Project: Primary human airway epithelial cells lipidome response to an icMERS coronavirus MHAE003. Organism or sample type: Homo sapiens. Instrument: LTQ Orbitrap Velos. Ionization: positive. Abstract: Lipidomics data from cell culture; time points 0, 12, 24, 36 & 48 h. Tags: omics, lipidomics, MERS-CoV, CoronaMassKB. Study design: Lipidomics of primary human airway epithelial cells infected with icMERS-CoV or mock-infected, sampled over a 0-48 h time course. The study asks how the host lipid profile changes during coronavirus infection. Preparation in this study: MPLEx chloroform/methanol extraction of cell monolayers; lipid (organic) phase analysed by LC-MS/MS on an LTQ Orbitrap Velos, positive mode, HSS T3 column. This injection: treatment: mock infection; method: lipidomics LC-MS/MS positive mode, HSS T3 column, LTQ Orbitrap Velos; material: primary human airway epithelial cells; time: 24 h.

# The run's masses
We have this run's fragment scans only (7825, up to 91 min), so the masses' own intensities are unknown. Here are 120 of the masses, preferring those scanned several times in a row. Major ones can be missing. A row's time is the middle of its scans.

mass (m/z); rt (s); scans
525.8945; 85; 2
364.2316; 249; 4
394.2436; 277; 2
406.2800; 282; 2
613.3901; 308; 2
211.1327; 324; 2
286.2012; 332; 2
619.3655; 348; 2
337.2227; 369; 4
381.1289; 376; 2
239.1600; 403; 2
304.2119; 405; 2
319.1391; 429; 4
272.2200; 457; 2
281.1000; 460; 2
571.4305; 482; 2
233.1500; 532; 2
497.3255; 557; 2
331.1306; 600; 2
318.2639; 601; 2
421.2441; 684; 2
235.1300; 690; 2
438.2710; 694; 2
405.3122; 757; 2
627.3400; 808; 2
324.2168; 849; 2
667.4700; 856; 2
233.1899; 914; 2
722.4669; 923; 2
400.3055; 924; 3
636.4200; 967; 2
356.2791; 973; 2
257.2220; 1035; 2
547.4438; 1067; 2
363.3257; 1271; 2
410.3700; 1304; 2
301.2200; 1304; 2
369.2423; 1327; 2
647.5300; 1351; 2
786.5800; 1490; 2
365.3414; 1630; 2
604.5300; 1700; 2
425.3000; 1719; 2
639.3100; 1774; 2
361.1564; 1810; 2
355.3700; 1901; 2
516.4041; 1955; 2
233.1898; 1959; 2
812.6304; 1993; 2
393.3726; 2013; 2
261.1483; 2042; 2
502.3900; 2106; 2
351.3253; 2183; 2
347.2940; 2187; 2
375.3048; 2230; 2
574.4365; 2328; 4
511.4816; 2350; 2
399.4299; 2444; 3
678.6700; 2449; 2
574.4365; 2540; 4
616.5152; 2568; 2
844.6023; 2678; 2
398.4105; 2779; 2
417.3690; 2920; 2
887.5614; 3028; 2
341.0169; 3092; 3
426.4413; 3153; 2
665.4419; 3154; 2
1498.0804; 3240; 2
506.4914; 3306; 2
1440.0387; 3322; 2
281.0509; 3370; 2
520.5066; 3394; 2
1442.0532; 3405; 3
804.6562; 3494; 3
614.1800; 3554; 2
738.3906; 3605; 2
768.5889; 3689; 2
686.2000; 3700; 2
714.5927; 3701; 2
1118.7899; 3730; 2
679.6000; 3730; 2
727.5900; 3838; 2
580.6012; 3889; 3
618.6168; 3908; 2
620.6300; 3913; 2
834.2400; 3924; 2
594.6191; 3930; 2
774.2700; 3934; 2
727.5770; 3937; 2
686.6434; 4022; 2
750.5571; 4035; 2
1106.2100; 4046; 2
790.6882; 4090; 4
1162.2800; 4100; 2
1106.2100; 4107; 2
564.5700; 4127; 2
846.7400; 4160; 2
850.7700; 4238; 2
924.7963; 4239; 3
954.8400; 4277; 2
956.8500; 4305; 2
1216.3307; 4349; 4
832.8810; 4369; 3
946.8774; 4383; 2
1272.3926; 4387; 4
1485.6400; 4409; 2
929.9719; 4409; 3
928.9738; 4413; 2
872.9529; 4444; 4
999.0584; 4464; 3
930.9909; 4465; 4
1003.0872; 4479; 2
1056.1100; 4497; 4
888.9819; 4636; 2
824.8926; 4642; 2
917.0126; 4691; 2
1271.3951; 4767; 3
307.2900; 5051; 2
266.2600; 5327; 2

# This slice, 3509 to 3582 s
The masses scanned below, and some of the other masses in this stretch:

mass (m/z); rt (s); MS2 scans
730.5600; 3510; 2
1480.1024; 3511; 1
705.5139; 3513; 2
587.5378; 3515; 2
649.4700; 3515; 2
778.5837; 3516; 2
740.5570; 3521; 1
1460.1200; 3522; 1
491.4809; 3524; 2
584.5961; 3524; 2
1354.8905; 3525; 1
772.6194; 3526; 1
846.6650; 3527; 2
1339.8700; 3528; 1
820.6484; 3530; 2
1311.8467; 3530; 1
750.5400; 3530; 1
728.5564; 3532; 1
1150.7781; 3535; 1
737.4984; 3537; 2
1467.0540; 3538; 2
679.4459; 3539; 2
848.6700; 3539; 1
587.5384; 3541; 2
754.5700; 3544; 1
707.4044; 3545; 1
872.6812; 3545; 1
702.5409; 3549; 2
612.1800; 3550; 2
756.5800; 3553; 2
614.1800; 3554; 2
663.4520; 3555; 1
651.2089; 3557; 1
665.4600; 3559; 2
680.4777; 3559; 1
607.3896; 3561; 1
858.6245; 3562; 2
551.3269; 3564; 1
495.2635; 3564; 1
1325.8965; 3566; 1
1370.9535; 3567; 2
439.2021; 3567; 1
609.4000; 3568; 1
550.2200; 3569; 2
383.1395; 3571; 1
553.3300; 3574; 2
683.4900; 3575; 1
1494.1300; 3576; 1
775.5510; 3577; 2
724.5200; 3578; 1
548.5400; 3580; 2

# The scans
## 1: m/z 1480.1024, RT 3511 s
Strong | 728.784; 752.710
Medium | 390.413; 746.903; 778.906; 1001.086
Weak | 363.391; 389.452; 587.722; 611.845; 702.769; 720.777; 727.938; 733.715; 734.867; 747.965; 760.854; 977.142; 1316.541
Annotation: Tentative composition C84H157N2O14P2+. Another ion of the same compound would help confirm this. Much of the strong signal is not assigned to this ion.

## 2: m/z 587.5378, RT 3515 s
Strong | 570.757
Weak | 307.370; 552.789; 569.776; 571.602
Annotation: Tentative composition C39H71O3+. This scan alone may not settle the call. Much of the strong signal is not assigned to this ion.

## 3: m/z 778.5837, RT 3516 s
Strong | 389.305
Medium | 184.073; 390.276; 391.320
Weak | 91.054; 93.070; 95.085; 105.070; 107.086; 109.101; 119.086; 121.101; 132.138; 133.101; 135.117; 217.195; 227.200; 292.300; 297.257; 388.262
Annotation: Fragments with one fitting formula: 135.117 C10H15+, 133.101 C10H13+, 132.138 C7H18NO+, 121.101 C9H13+, 119.086 C9H11+, 109.101 C8H13+, 107.086 C8H11+, 105.070 C8H9+, 95.085 C7H11+, 93.070 C7H9+, 91.054 C7H7+. No confident formula. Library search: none.

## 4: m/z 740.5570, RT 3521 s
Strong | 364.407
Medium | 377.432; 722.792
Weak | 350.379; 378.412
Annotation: Tentatively the lipid PC 34:2 (C42H80NO8P, [M+H-H2O]+).
Peak assignments:
  m/z 378.412 C26H52N+
  m/z 350.379 C24H48N+

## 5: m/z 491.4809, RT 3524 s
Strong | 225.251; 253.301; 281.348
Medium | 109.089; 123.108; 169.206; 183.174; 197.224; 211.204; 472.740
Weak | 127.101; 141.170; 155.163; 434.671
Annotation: Tentative composition C33H63O2+. This scan alone may not settle the call.

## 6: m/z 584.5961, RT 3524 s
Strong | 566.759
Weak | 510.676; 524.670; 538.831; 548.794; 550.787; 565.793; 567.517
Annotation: Tentative composition C37H78NO3+. This scan alone may not settle the call. Much of the strong signal is not assigned to this ion.

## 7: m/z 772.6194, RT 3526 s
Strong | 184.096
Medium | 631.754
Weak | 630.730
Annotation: Tentatively the lipid PC 36:0 (C44H88NO8P, [M+H-H2O]+).
Peak assignments:
  m/z 184.096 C9H14NO3+

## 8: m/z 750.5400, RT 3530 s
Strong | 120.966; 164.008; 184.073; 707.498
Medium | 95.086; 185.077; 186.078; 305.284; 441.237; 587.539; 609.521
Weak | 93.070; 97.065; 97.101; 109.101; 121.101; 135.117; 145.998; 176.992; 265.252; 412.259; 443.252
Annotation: Tentative composition C41H78NNaO7P+. This scan alone may not settle the call.
Peak assignments:
  m/z 707.498 C39H73NaO7P+ (loss of C2H5N)
  m/z 609.521 C39H70NaO3+
  m/z 305.284 C21H37O+
  m/z 265.252 C18H33O+
  m/z 176.992 C3H7NaO5P+
  m/z 164.008 C2H8NNaO4P+
  m/z 145.998 C2H6NNaO3P+
  m/z 135.117 C10H15+
  m/z 121.101 C9H13+
  m/z 109.101 C8H13+
  m/z 97.101 C7H13+
  m/z 97.065 C6H9O+
  m/z 95.086 C7H11+
  m/z 93.070 C7H9+

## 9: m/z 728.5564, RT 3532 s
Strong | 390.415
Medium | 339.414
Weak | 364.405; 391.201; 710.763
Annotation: Tentative composition C41H79NO7P+. This scan alone may not settle the call. Much of the strong signal is not assigned to this ion.

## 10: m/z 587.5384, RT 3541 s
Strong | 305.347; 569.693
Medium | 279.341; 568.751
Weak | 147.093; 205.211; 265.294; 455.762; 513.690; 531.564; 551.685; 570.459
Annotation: Tentative composition C39H71O3+. This scan alone may not settle the call. Much of the strong signal is not assigned to this ion.

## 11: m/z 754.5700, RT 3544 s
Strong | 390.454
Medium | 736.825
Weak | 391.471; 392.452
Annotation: Composition C43H81NO7P+; not identified further. This scan alone may not settle the call. Much of the strong signal is not assigned to this ion.

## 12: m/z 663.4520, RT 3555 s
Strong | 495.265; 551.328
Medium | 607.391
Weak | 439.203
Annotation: Likely Tris(2,4-di-tert-butylphenyl)phosphate, CC(C)(C)c1ccc(OP(=O)(Oc2ccc(C(C)(C)C)cc2C(C)(C)C)Oc2ccc(C(C)(C)C)cc2C(C)(C)C)c(C(C)(C)C)c1 (C42H63O4P, [M+H]+). Class: Organic phosphoric acids and derivatives.
Chance of each structure for C42H63O4P [M+H]+:
  Tris(2,4-di-tert-butylphenyl)phosphate, CC(C)(C)c1ccc(OP(=O)(Oc2ccc(C(C)(C)C)cc2C(C)(C)C)Oc2ccc(C(C)(C)C)cc2C(C)(C)C)c(C(C)(C)C)c1 (0.80)
  tris(3,5-ditert-butylphenyl) phosphate, CC(C)(C)c1cc(OP(=O)(Oc2cc(C(C)(C)C)cc(C(C)(C)C)c2)Oc2cc(C(C)(C)C)cc(C(C)(C)C)c2)cc(C(C)(C)C)c1 (0.04)
  other (0.16)
Peak assignments:
  m/z 607.391 C38H56O4P+ (loss of C4H8)
  m/z 551.328 C34H48O4P+
  m/z 495.265 C30H40O4P+
  m/z 439.203 C26H32O4P+

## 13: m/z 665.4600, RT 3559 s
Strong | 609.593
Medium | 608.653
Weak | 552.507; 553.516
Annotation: Tentative composition C42H64O4P+. The selected precursor is its M+2 isotope peak.

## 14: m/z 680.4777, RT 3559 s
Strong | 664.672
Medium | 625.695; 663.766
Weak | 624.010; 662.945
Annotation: Tentative composition C42H67NO4P+. Another ion of the same compound would help confirm this. Much of the strong signal is not assigned to this ion.

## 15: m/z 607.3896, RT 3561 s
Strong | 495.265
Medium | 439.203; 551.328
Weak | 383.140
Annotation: Likely formula C38H55O4P ([M+H]+, ion C38H56O4P+).
Chance of each structure for C38H55O4P [M+H]+:
  CC(C)(C)c1ccc(OP(=O)(Oc2ccc(C(C)(C)C)cc2C(C)(C)C)Oc2ccc(C(C)(C)C)cc2C(C)(C)C)cc1 (in silico) (0.16)
  (2-tert-butylphenyl) bis(2,4-ditert-butylphenyl) phosphate, CC(C)(C)c1ccc(OP(=O)(Oc2ccccc2C(C)(C)C)Oc2ccc(C(C)(C)C)cc2C(C)(C)C)c(C(C)(C)C)c1 (0.04)
  other (0.80)
Peak assignments:
  m/z 551.328 C34H48O4P+ (loss of C4H8)
  m/z 495.265 C30H40O4P+
  m/z 439.203 C26H32O4P+
  m/z 383.140 C22H24O4P+

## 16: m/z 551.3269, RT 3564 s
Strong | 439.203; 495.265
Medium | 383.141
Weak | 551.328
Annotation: Likely formula C34H47O4P ([M+H]+, ion C34H48O4P+).
Chance of each structure for C34H47O4P [M+H]+:
  bis(2,4-ditert-butylphenyl) phenyl phosphate, CC(C)(C)c1ccc(OP(=O)(Oc2ccccc2)Oc2ccc(C(C)(C)C)cc2C(C)(C)C)c(C(C)(C)C)c1 (0.28)
  CC(C)(C)c1ccc(OP(=O)(Oc2ccc(C(C)(C)C)cc2)Oc2ccc(C(C)(C)C)cc2C(C)(C)C)cc1 (in silico) (0.03)
  other (0.69)
Peak assignments:
  m/z 551.328 C34H48O4P+ (precursor)
  m/z 495.265 C30H40O4P+ (loss of C4H8)
  m/z 439.203 C26H32O4P+
  m/z 383.141 C22H24O4P+

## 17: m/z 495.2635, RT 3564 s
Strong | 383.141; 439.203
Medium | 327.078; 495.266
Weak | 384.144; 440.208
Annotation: [M+H]+ of C30H39O4P; best candidate, uncertain: tris(4-tert-butylphenyl) phosphate, CC(C)(C)c1ccc(OP(=O)(Oc2ccc(C(C)(C)C)cc2)Oc2ccc(C(C)(C)C)cc2)cc1.
Chance of each structure for C30H39O4P [M+H]+:
  tris(4-tert-butylphenyl) phosphate, CC(C)(C)c1ccc(OP(=O)(Oc2ccc(C(C)(C)C)cc2)Oc2ccc(C(C)(C)C)cc2)cc1 (0.54)
  Tris(tert-butylphenyl) phosphate, CC(C)(C)c1ccccc1OP(=O)(Oc1ccccc1C(C)(C)C)Oc1ccccc1C(C)(C)C (0.09)
  tris[4-(2-methylpropyl)phenyl] phosphate, CC(C)Cc1ccc(OP(=O)(Oc2ccc(CC(C)C)cc2)Oc2ccc(CC(C)C)cc2)cc1 (0.06)
  other (0.31)
Peak assignments:
  m/z 495.266 C30H40O4P+ (precursor)
  m/z 439.203 C26H32O4P+ (loss of C4H8)
  m/z 383.141 C22H24O4P+
  m/z 327.078 C18H16O4P+

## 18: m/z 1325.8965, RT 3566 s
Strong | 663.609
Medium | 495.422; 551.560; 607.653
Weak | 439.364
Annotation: Tentative composition C84H127O8P2+. Another ion of the same compound would help confirm this. Much of the strong signal is not assigned to this ion.

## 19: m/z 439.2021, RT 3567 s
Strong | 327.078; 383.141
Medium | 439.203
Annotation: Likely formula C26H31O4P ([M+H]+, ion C26H32O4P+).
Peak assignments:
  m/z 439.203 C26H32O4P+ (precursor)
  m/z 383.141 C22H24O4P+ (loss of C4H8)
  m/z 327.078 C18H16O4P+

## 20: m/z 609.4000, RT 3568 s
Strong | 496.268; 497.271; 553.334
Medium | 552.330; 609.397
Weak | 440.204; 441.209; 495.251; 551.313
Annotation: Tentative formulas, best first: C34H57O9+, score 0.26. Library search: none.

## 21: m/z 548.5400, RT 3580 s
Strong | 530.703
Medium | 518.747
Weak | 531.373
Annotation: Composition C36H70NO2+; not identified further. This scan alone may not settle the call. Much of the strong signal is not assigned to this ion.

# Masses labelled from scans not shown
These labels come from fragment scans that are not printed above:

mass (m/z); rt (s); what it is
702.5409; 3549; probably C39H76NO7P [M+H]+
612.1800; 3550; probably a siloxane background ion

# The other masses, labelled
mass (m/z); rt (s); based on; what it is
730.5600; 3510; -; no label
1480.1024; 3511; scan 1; tentatively C84H157N2O14P2+ (the spectrum may be mixed)
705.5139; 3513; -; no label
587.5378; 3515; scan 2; tentatively C39H71O3+ (the spectrum may be mixed)
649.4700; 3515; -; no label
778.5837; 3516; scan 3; no label
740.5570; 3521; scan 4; tentatively PC 34:2, C42H80NO8P [M+H-H2O]+
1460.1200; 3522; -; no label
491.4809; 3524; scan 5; tentatively C33H63O2+
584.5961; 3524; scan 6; tentatively C37H78NO3+ (the spectrum may be mixed)
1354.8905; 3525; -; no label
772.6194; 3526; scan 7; tentatively PC 36:0, C44H88NO8P [M+H-H2O]+
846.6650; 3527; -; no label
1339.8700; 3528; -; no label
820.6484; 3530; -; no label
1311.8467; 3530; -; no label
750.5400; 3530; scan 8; tentatively C41H78NNaO7P+
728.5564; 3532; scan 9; tentatively C41H79NO7P+ (the spectrum may be mixed)
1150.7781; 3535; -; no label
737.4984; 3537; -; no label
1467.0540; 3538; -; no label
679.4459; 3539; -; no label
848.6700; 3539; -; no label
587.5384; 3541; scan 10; tentatively C39H71O3+ (the spectrum may be mixed)
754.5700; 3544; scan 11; probably C43H81NO7P+ (the spectrum may be mixed)
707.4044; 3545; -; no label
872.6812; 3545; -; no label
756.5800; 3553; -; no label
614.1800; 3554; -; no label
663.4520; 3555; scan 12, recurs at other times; likely Tris(2,4-di-tert-butylphenyl)phosphate, C42H63O4P [M+H]+, usually a lab contaminant (perhaps background, or a peak's tail)
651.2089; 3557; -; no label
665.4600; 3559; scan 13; perhaps an isotope peak of C42H64O4P+
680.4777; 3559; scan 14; tentatively C42H67NO4P+ (the spectrum may be mixed)
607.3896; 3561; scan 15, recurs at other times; probably C38H55O4P [M+H]+ (perhaps background, or a peak's tail)
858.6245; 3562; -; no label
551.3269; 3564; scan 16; probably C34H47O4P [M+H]+
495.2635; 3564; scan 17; tentatively tris(4-tert-butylphenyl) phosphate, C30H39O4P [M+H]+, usually a lab contaminant
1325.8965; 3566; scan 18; tentatively C84H127O8P2+ (the spectrum may be mixed)
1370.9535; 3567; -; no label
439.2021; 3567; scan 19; probably C26H31O4P [M+H]+
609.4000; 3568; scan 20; no label
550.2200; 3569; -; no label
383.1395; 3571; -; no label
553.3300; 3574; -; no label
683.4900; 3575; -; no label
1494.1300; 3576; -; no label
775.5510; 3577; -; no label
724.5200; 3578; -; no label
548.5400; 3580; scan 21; probably C36H70NO2+ (the spectrum may be mixed)